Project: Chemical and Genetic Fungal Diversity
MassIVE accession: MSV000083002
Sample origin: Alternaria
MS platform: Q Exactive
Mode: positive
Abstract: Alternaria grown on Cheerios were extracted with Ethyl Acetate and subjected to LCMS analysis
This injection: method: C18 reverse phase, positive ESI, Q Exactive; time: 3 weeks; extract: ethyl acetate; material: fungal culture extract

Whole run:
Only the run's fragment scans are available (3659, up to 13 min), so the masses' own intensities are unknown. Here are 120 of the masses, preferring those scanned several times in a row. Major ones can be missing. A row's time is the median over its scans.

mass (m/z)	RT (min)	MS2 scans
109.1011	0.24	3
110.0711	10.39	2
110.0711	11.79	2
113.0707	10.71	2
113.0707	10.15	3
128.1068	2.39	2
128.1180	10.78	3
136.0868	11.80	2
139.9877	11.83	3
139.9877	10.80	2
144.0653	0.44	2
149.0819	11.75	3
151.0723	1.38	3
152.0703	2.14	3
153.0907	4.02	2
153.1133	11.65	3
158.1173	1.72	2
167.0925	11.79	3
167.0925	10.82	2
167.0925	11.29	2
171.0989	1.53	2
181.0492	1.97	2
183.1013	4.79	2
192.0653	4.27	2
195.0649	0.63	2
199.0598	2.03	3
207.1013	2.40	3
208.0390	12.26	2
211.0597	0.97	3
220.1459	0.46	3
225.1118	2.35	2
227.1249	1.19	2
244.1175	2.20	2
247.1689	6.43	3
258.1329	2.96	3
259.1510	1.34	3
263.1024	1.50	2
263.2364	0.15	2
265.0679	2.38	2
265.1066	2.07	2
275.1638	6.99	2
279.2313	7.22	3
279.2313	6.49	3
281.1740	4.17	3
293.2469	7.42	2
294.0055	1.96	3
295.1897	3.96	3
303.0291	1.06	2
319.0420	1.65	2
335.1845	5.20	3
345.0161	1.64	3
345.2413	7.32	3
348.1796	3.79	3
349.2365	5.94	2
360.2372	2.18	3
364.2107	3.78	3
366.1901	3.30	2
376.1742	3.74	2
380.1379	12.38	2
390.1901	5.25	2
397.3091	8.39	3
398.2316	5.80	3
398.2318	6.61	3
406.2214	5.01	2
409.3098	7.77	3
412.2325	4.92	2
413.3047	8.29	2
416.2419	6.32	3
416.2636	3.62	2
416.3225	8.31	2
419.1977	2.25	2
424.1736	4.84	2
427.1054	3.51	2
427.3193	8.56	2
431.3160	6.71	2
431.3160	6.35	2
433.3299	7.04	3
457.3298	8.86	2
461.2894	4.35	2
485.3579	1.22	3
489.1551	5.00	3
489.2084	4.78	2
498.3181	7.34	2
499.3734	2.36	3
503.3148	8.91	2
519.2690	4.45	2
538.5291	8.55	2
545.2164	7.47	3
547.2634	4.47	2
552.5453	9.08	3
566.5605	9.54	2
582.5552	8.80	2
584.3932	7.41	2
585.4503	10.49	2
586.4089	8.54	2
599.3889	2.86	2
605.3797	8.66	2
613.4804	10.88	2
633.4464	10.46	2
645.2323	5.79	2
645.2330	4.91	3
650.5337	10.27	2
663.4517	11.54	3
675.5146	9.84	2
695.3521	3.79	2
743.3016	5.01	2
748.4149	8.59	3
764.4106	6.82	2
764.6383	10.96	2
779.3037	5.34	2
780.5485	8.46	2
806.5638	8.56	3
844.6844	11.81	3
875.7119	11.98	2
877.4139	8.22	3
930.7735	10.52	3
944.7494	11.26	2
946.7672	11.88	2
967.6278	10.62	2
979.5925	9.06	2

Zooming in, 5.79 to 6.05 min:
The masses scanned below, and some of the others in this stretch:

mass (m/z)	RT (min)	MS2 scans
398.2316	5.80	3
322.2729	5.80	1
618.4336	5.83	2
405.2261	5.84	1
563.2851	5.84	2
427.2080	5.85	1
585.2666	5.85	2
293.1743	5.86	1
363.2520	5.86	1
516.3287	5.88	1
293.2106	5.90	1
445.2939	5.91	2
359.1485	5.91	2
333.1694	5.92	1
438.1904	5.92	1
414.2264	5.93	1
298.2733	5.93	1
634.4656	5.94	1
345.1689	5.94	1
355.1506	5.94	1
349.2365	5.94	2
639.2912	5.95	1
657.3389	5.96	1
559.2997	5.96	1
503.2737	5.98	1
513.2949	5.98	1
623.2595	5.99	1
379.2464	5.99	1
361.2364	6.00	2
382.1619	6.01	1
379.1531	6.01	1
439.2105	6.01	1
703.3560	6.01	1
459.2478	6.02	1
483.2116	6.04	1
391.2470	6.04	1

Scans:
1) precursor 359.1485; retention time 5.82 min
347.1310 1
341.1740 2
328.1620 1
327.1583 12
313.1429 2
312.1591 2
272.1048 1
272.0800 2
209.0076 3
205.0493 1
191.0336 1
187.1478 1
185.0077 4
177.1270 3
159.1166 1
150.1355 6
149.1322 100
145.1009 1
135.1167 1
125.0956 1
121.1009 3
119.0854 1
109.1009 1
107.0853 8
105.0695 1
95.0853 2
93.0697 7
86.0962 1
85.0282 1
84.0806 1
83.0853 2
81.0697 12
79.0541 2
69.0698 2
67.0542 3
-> The ion is C20H23O6+.
Fragment ions:
  81.0697 C6H9+
  93.0697 C7H9+
  107.0853 C8H11+
  149.1322 C11H17+

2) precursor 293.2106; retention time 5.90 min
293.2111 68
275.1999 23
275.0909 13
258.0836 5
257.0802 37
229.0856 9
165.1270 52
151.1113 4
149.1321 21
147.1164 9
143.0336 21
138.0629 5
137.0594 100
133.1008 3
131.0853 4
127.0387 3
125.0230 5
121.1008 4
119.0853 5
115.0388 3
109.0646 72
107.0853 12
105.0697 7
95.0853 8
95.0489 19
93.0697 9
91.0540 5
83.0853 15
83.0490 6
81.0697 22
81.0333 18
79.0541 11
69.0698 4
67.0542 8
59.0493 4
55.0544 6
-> Best ion formula, uncertain: C18H29O3+.
Fragment ions:
  55.0544 C4H7+
  67.0542 C5H7+
  79.0541 C6H7+
  81.0333 C5H5O+
  81.0697 C6H9+
  83.0490 C5H7O+
  83.0853 C6H11+
  91.0540 C7H7+
  93.0697 C7H9+
  95.0489 C6H7O+
  95.0853 C7H11+
  105.0697 C8H9+
  107.0853 C8H11+
  109.0646 C7H9O+
  119.0853 C9H11+
  121.1008 C9H13+
  125.0230 C6H5O3+
  137.0594 C8H9O2+
  147.1164 C11H15+
  149.1321 C11H17+
  165.1270 C11H17O+
  275.1999 C18H27O2+ (loss of H2O)
  293.2111 C18H29O3+ (precursor)

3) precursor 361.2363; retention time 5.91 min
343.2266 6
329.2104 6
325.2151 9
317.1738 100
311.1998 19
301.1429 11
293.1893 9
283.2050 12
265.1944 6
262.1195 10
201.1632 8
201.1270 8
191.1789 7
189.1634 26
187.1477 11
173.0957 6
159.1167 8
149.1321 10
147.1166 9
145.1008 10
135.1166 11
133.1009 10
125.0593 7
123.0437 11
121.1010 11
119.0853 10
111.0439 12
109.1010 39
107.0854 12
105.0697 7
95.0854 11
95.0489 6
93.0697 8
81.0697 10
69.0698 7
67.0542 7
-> The ion is C22H33O4+.
Fragment ions:
  67.0542 C5H7+
  69.0698 C5H9+
  81.0697 C6H9+
  93.0697 C7H9+
  95.0489 C6H7O+
  95.0854 C7H11+
  105.0697 C8H9+
  107.0854 C8H11+
  109.1010 C8H13+
  111.0439 C6H7O2+
  119.0853 C9H11+
  121.1010 C9H13+
  123.0437 C7H7O2+
  125.0593 C7H9O2+
  135.1166 C10H15+
  145.1008 C11H13+
  147.1166 C11H15+
  149.1321 C11H17+
  159.1167 C12H15+
  173.0957 C12H13O+
  187.1477 C14H19+
  189.1634 C14H21+
  191.1789 C14H23+
  201.1270 C14H17O+
  201.1632 C15H21+
  262.1195 C15H18O4+•
  265.1944 C20H25+
  283.2050 C20H27O+ (loss of C2H6O3)
  293.1893 C21H25O+
  311.1998 C21H27O2+
  317.1738 C19H25O4+ (loss of C3H8)
  325.2151 C22H29O2+ (loss of 2 H2O)
  329.2104 C21H29O3+ (loss of CH4O)
  343.2266 C22H31O3+ (loss of H2O)

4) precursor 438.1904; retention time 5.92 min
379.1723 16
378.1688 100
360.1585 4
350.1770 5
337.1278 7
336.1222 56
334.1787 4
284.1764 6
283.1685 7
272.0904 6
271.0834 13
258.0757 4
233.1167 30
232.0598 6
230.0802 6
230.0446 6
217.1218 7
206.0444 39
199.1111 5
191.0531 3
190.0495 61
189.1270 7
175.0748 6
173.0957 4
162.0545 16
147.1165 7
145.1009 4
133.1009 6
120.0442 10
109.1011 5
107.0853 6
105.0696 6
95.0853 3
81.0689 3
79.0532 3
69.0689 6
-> Ion C25H28NO6+, likely [M+H]+ of C25H27NO6; structure open.
Fragment ions:
  69.0689 C5H9+
  105.0696 C8H9+
  107.0853 C8H11+
  109.1011 C8H13+
  120.0442 C7H6NO+
  147.1165 C11H15+
  162.0545 C9H8NO2+
  175.0748 C11H11O2+
  189.1270 C13H17O+
  190.0495 C10H8NO3+
  199.1111 C14H15O+
  206.0444 C10H8NO4+
  217.1218 C14H17O2+
  230.0446 C12H8NO4+
  230.0802 C13H12NO3+
  232.0598 C12H10NO4+
  233.1167 C14H17O3+
  258.0757 C14H12NO4+
  271.0834 C15H13NO4+•
  272.0904 C15H14NO4+
  283.1685 C19H23O2+
  336.1222 C20H18NO4+
  378.1688 C23H24NO4+ (loss of C2H4O2)

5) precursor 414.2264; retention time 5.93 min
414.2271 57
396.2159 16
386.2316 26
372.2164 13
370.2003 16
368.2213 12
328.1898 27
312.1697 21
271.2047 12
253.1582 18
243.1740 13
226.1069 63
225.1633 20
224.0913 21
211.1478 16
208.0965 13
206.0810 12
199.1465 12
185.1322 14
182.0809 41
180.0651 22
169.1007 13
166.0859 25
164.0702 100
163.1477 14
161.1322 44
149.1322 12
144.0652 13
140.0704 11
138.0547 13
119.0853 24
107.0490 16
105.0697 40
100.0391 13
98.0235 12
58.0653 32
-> The ion is C24H32NO5+.
Fragment ions:
  58.0653 C3H8N+
  98.0235 C4H4NO2+
  100.0391 C4H6NO2+
  105.0697 C8H9+
  107.0490 C7H7O+
  119.0853 C9H11+
  138.0547 C7H8NO2+
  140.0704 C7H10NO2+
  144.0652 C6H10NO3+
  149.1322 C11H17+
  161.1322 C12H17+
  163.1477 C12H19+
  164.0702 C9H10NO2+
  166.0859 C9H12NO2+
  169.1007 C13H13+
  180.0651 C9H10NO3+
  182.0809 C9H12NO3+
  185.1322 C14H17+
  206.0810 C11H12NO3+
  208.0965 C11H14NO3+
  211.1478 C16H19+
  224.0913 C11H14NO4+
  225.1633 C17H21+
  226.1069 C11H16NO4+
  243.1740 C17H23O+
  253.1582 C18H21O+
  271.2047 C19H27O+
  328.1898 C20H26NO3+ (loss of C4H6O2)
  368.2213 C23H30NO3+ (loss of CH2O2)
  370.2003 C22H28NO4+ (loss of C2H4O)
  372.2164 C22H30NO4+ (loss of C2H2O)
  386.2316 C23H32NO4+ (loss of CO)
  396.2159 C24H30NO4+ (loss of H2O)
  414.2271 C24H32NO5+ (precursor)

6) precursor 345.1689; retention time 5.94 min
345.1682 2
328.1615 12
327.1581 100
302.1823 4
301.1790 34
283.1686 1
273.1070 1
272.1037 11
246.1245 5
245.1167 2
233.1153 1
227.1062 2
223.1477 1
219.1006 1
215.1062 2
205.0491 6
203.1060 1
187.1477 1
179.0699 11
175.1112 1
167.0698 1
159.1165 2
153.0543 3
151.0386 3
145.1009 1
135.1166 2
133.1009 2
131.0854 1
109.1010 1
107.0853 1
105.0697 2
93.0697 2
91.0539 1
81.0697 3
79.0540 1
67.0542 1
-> The ion is C20H25O5+.
Fragment ions:
  179.0699 C10H11O3+
  205.0491 C11H9O4+
  272.1037 C16H16O4+•
  301.1790 C19H25O3+ (loss of CO2)
  327.1581 C20H23O4+ (loss of H2O)
  345.1682 C20H25O5+ (precursor)

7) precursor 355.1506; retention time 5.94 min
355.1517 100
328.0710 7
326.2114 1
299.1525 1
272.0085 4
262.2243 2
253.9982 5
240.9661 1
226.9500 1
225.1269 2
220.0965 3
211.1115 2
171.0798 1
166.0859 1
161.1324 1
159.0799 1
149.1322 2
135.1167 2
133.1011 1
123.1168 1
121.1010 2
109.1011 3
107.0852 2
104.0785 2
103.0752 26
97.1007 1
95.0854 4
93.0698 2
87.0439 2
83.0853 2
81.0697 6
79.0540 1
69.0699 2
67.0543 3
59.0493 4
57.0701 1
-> Best ion formula, uncertain: C19H24NaO5+.
Fragment ions:
  57.0701 C4H9+
  59.0493 C3H7O+
  67.0543 C5H7+
  69.0699 C5H9+
  79.0540 C6H7+
  81.0697 C6H9+
  83.0853 C6H11+
  87.0439 C4H7O2+
  93.0698 C7H9+
  95.0854 C7H11+
  97.1007 C7H13+
  103.0752 C5H11O2+
  107.0852 C8H11+
  109.1011 C8H13+
  121.1010 C9H13+
  123.1168 C9H15+
  135.1167 C10H15+
  149.1322 C11H17+
  159.0799 C11H11O+
  161.1324 C12H17+
  171.0798 C12H11O+
  211.1115 C15H15O+
  225.1269 C16H17O+
  355.1517 C19H24NaO5+ (precursor)

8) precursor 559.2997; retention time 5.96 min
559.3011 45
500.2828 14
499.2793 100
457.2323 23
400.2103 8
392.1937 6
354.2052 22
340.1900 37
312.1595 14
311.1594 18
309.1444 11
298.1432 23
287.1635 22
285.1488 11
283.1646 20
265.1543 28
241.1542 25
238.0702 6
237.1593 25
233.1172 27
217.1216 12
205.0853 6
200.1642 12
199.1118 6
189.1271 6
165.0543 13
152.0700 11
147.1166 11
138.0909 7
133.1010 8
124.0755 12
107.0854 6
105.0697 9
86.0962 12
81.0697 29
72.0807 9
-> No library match. Candidate ion formulas, none certain: C30H43N2O8+, score 0.58. Assuming C30H43N2O8+: peaks explained: 499.2793 C28H39N2O6+, 457.2323 C25H33N2O6+, 400.2103 C23H30NO5+, 354.2052 C22H28NO3+, 340.1900 C21H26NO3+, 312.1595 C19H22NO3+, 311.1594 C15H23N2O5+, 309.1444 C15H21N2O5+, 298.1432 C18H20NO3+, 287.1635 C18H23O3+, 285.1488 C18H21O3+, 283.1646 C14H23N2O4+, 265.1543 C14H21N2O3+, 241.1542 C12H21N2O3+, 238.0702 C11H12NO5+, 237.1593 C13H21N2O2+, 233.1172 C14H17O3+, 217.1216 C14H17O2+, 205.0853 C12H13O3+, 200.1642 C11H22NO2+, 199.1118 C14H15O+, 189.1271 C13H17O+, 165.0543 C9H9O3+, 152.0700 C8H10NO2+, 147.1166 C11H15+, 138.0909 C8H12NO+, 124.0755 C7H10NO+, 107.0854 C8H11+, 105.0697 C8H9+, 86.0962 C5H12N+, 81.0697 C6H9+, 72.0807 C4H10N+. Precursor loses C2H4O2 to 499.2793.

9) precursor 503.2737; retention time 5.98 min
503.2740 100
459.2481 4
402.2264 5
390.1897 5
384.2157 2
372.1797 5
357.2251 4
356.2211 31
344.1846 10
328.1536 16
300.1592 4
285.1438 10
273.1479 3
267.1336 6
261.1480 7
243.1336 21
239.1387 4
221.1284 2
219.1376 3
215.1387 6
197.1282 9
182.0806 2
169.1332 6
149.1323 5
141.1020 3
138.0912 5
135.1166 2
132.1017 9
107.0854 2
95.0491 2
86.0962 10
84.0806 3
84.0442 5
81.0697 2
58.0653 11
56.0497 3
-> Best formula C27H38N2O7 as [M+H]+; not identified further.
Fragment ions:
  56.0497 C3H6N+
  58.0653 C3H8N+
  81.0697 C6H9+
  84.0442 C4H6NO+
  84.0806 C5H10N+
  86.0962 C5H12N+
  95.0491 C6H7O+
  107.0854 C8H11+
  132.1017 C6H14NO2+
  135.1166 C10H15+
  138.0912 C8H12NO+
  141.1020 C7H13N2O+
  149.1323 C11H17+
  169.1332 C9H17N2O+
  182.0806 C9H12NO3+
  197.1282 C10H17N2O2+
  215.1387 C10H19N2O3+
  219.1376 C14H19O2+
  221.1284 C12H17N2O2+
  239.1387 C12H19N2O3+
  243.1336 C11H19N2O4+
  261.1480 C16H21O3+
  267.1336 C13H19N2O4+
  273.1479 C17H21O3+
  285.1438 C13H21N2O5+
  300.1592 C18H22NO3+
  328.1536 C19H22NO4+
  344.1846 C20H26NO4+
  356.2211 C22H30NO3+
  372.1797 C21H26NO5+
  384.2157 C23H30NO4+
  390.1897 C21H28NO6+
  402.2264 C23H32NO5+
  459.2481 C25H35N2O6+ (loss of C2H4O)
  503.2740 C27H39N2O7+ (precursor)

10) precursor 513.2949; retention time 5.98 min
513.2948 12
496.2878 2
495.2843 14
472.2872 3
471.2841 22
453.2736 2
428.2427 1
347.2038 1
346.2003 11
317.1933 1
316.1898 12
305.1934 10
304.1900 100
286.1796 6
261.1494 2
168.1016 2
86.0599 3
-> The ion is C29H41N2O6+.
Fragment ions:
  286.1796 C18H24NO2+
  304.1900 C18H26NO3+
  316.1898 C19H26NO3+
  346.2003 C20H28NO4+
  471.2841 C27H39N2O5+ (loss of C2H2O)
  495.2843 C29H39N2O5+ (loss of H2O)
  513.2948 C29H41N2O6+ (precursor)

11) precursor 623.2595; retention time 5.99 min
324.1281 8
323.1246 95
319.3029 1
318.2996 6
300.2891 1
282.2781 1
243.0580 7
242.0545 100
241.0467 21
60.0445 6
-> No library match. Candidate ion formulas, none certain: C28H44N2NaO10S+, score 0.15. By mass alone: 60.0445 C2H6NO+.

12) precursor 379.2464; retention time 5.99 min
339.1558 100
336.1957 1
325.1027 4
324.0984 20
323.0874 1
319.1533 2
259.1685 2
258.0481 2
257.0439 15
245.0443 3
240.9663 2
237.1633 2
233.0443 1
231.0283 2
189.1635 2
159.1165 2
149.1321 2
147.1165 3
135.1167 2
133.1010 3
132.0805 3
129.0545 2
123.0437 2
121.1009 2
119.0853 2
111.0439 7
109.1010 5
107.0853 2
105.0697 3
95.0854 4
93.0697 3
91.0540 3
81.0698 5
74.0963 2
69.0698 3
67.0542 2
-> Best ion formula, uncertain: C22H35O5+. This scan alone may not settle the call. Much of the strong signal is not assigned to this ion.

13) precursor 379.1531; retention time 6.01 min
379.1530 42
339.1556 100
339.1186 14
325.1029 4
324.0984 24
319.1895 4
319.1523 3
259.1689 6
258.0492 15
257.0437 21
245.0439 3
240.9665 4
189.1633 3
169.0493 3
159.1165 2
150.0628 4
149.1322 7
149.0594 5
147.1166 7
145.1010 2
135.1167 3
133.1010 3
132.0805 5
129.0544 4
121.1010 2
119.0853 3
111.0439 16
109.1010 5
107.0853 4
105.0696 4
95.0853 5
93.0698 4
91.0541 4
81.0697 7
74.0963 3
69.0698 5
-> Best ion formula, uncertain: C23H23O5+. Another ion of the same compound would help confirm this. Much of the strong signal is not assigned to this ion.

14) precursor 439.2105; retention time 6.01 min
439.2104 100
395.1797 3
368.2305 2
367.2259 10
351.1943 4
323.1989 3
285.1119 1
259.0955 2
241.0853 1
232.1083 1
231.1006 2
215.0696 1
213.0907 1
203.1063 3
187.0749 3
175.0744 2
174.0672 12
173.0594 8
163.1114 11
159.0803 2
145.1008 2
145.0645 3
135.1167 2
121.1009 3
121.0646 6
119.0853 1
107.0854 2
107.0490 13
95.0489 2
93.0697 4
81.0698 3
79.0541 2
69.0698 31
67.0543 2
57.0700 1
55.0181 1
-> Ion C26H31O6+, likely [M+H]+ of C26H30O6; structure open.
Fragment ions:
  55.0181 C3H3O+
  57.0700 C4H9+
  67.0543 C5H7+
  69.0698 C5H9+
  79.0541 C6H7+
  81.0698 C6H9+
  93.0697 C7H9+
  95.0489 C6H7O+
  107.0490 C7H7O+
  107.0854 C8H11+
  121.0646 C8H9O+
  121.1009 C9H13+
  135.1167 C10H15+
  145.0645 C10H9O+
  145.1008 C11H13+
  159.0803 C11H11O+
  163.1114 C11H15O+
  173.0594 C11H9O2+
  174.0672 C11H10O2+•
  175.0744 C11H11O2+
  187.0749 C12H11O2+
  203.1063 C13H15O2+
  213.0907 C14H13O2+
  215.0696 C13H11O3+
  231.1006 C14H15O3+
  241.0853 C15H13O3+
  259.0955 C15H15O4+
  285.1119 C17H17O4+
  323.1989 C22H27O2+
  351.1943 C23H27O3+ (loss of C3H4O3)
  367.2259 C24H31O3+ (loss of C2O3)
  439.2104 C26H31O6+ (precursor)
Chance of each structure for C26H30O6 [M+H]+:
  CCC(C)C=CC=CC=CC(=O)C=C(O)C1=C2CC3=C(COC(C)C3)C(=O)C2(C)OC1=O (in silico) 10%
  not listed 90%

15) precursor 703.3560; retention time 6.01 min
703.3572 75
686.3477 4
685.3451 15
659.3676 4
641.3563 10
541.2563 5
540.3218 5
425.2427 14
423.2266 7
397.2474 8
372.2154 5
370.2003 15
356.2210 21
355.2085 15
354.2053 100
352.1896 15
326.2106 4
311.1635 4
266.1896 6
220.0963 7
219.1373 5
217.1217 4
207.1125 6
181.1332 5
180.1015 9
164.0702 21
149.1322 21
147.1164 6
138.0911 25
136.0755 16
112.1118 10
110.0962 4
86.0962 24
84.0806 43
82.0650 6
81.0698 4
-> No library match. Candidate ion formulas, none certain: C40H51N2O9+, score 0.11. Precursor loses H2O to 685.3451. By mass alone: 149.1322 C11H17+, 147.1164 C11H15+, 138.0911 C8H12NO+, 136.0755 C8H10NO+, 112.1118 C7H14N+, 86.0962 C5H12N+, 84.0806 C5H10N+, 82.0650 C5H8N+.

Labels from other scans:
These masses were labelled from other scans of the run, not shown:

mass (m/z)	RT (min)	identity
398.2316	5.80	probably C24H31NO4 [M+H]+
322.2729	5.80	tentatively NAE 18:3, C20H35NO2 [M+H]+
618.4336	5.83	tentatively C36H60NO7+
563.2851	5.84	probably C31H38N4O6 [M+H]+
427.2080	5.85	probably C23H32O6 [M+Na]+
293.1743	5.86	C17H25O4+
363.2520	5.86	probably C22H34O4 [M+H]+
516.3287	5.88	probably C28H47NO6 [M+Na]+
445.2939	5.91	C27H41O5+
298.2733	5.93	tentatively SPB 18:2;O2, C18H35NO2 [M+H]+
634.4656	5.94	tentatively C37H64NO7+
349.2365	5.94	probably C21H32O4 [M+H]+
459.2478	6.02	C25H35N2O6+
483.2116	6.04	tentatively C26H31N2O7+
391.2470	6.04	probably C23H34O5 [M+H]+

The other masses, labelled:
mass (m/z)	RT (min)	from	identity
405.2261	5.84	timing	probably [M+H]+ of the molecule that gives 427.2080 (C23H32O6)
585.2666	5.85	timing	probably [M+Na]+ of the molecule that gives 563.2851 (C31H38N4O6)
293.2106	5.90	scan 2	tentatively C18H29O3+
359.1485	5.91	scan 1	C20H23O6+
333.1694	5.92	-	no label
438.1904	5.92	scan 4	probably C25H27NO6 [M+H]+
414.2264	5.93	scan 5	C24H32NO5+
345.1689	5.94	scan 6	C20H25O5+
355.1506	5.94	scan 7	tentatively C19H24NaO5+
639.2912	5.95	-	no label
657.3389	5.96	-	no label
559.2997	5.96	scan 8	no label
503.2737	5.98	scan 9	probably C27H38N2O7 [M+H]+
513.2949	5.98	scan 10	C29H41N2O6+
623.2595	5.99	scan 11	no label
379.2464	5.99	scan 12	tentatively C22H35O5+ (the spectrum may be mixed)
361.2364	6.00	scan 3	C22H33O4+
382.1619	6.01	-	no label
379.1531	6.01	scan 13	tentatively C23H23O5+ (the spectrum may be mixed)
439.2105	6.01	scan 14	probably C26H30O6 [M+H]+
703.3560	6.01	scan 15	no label

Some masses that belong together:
- At 5.84 min, 2 masses probably come from one molecule, C31H38N4O6: 563.2851 [M+H]+ and 585.2666 [M+Na]+.
- At 5.85 min, 2 masses probably come from one molecule, C23H32O6: 427.2080 [M+Na]+ and 405.2261 [M+H]+.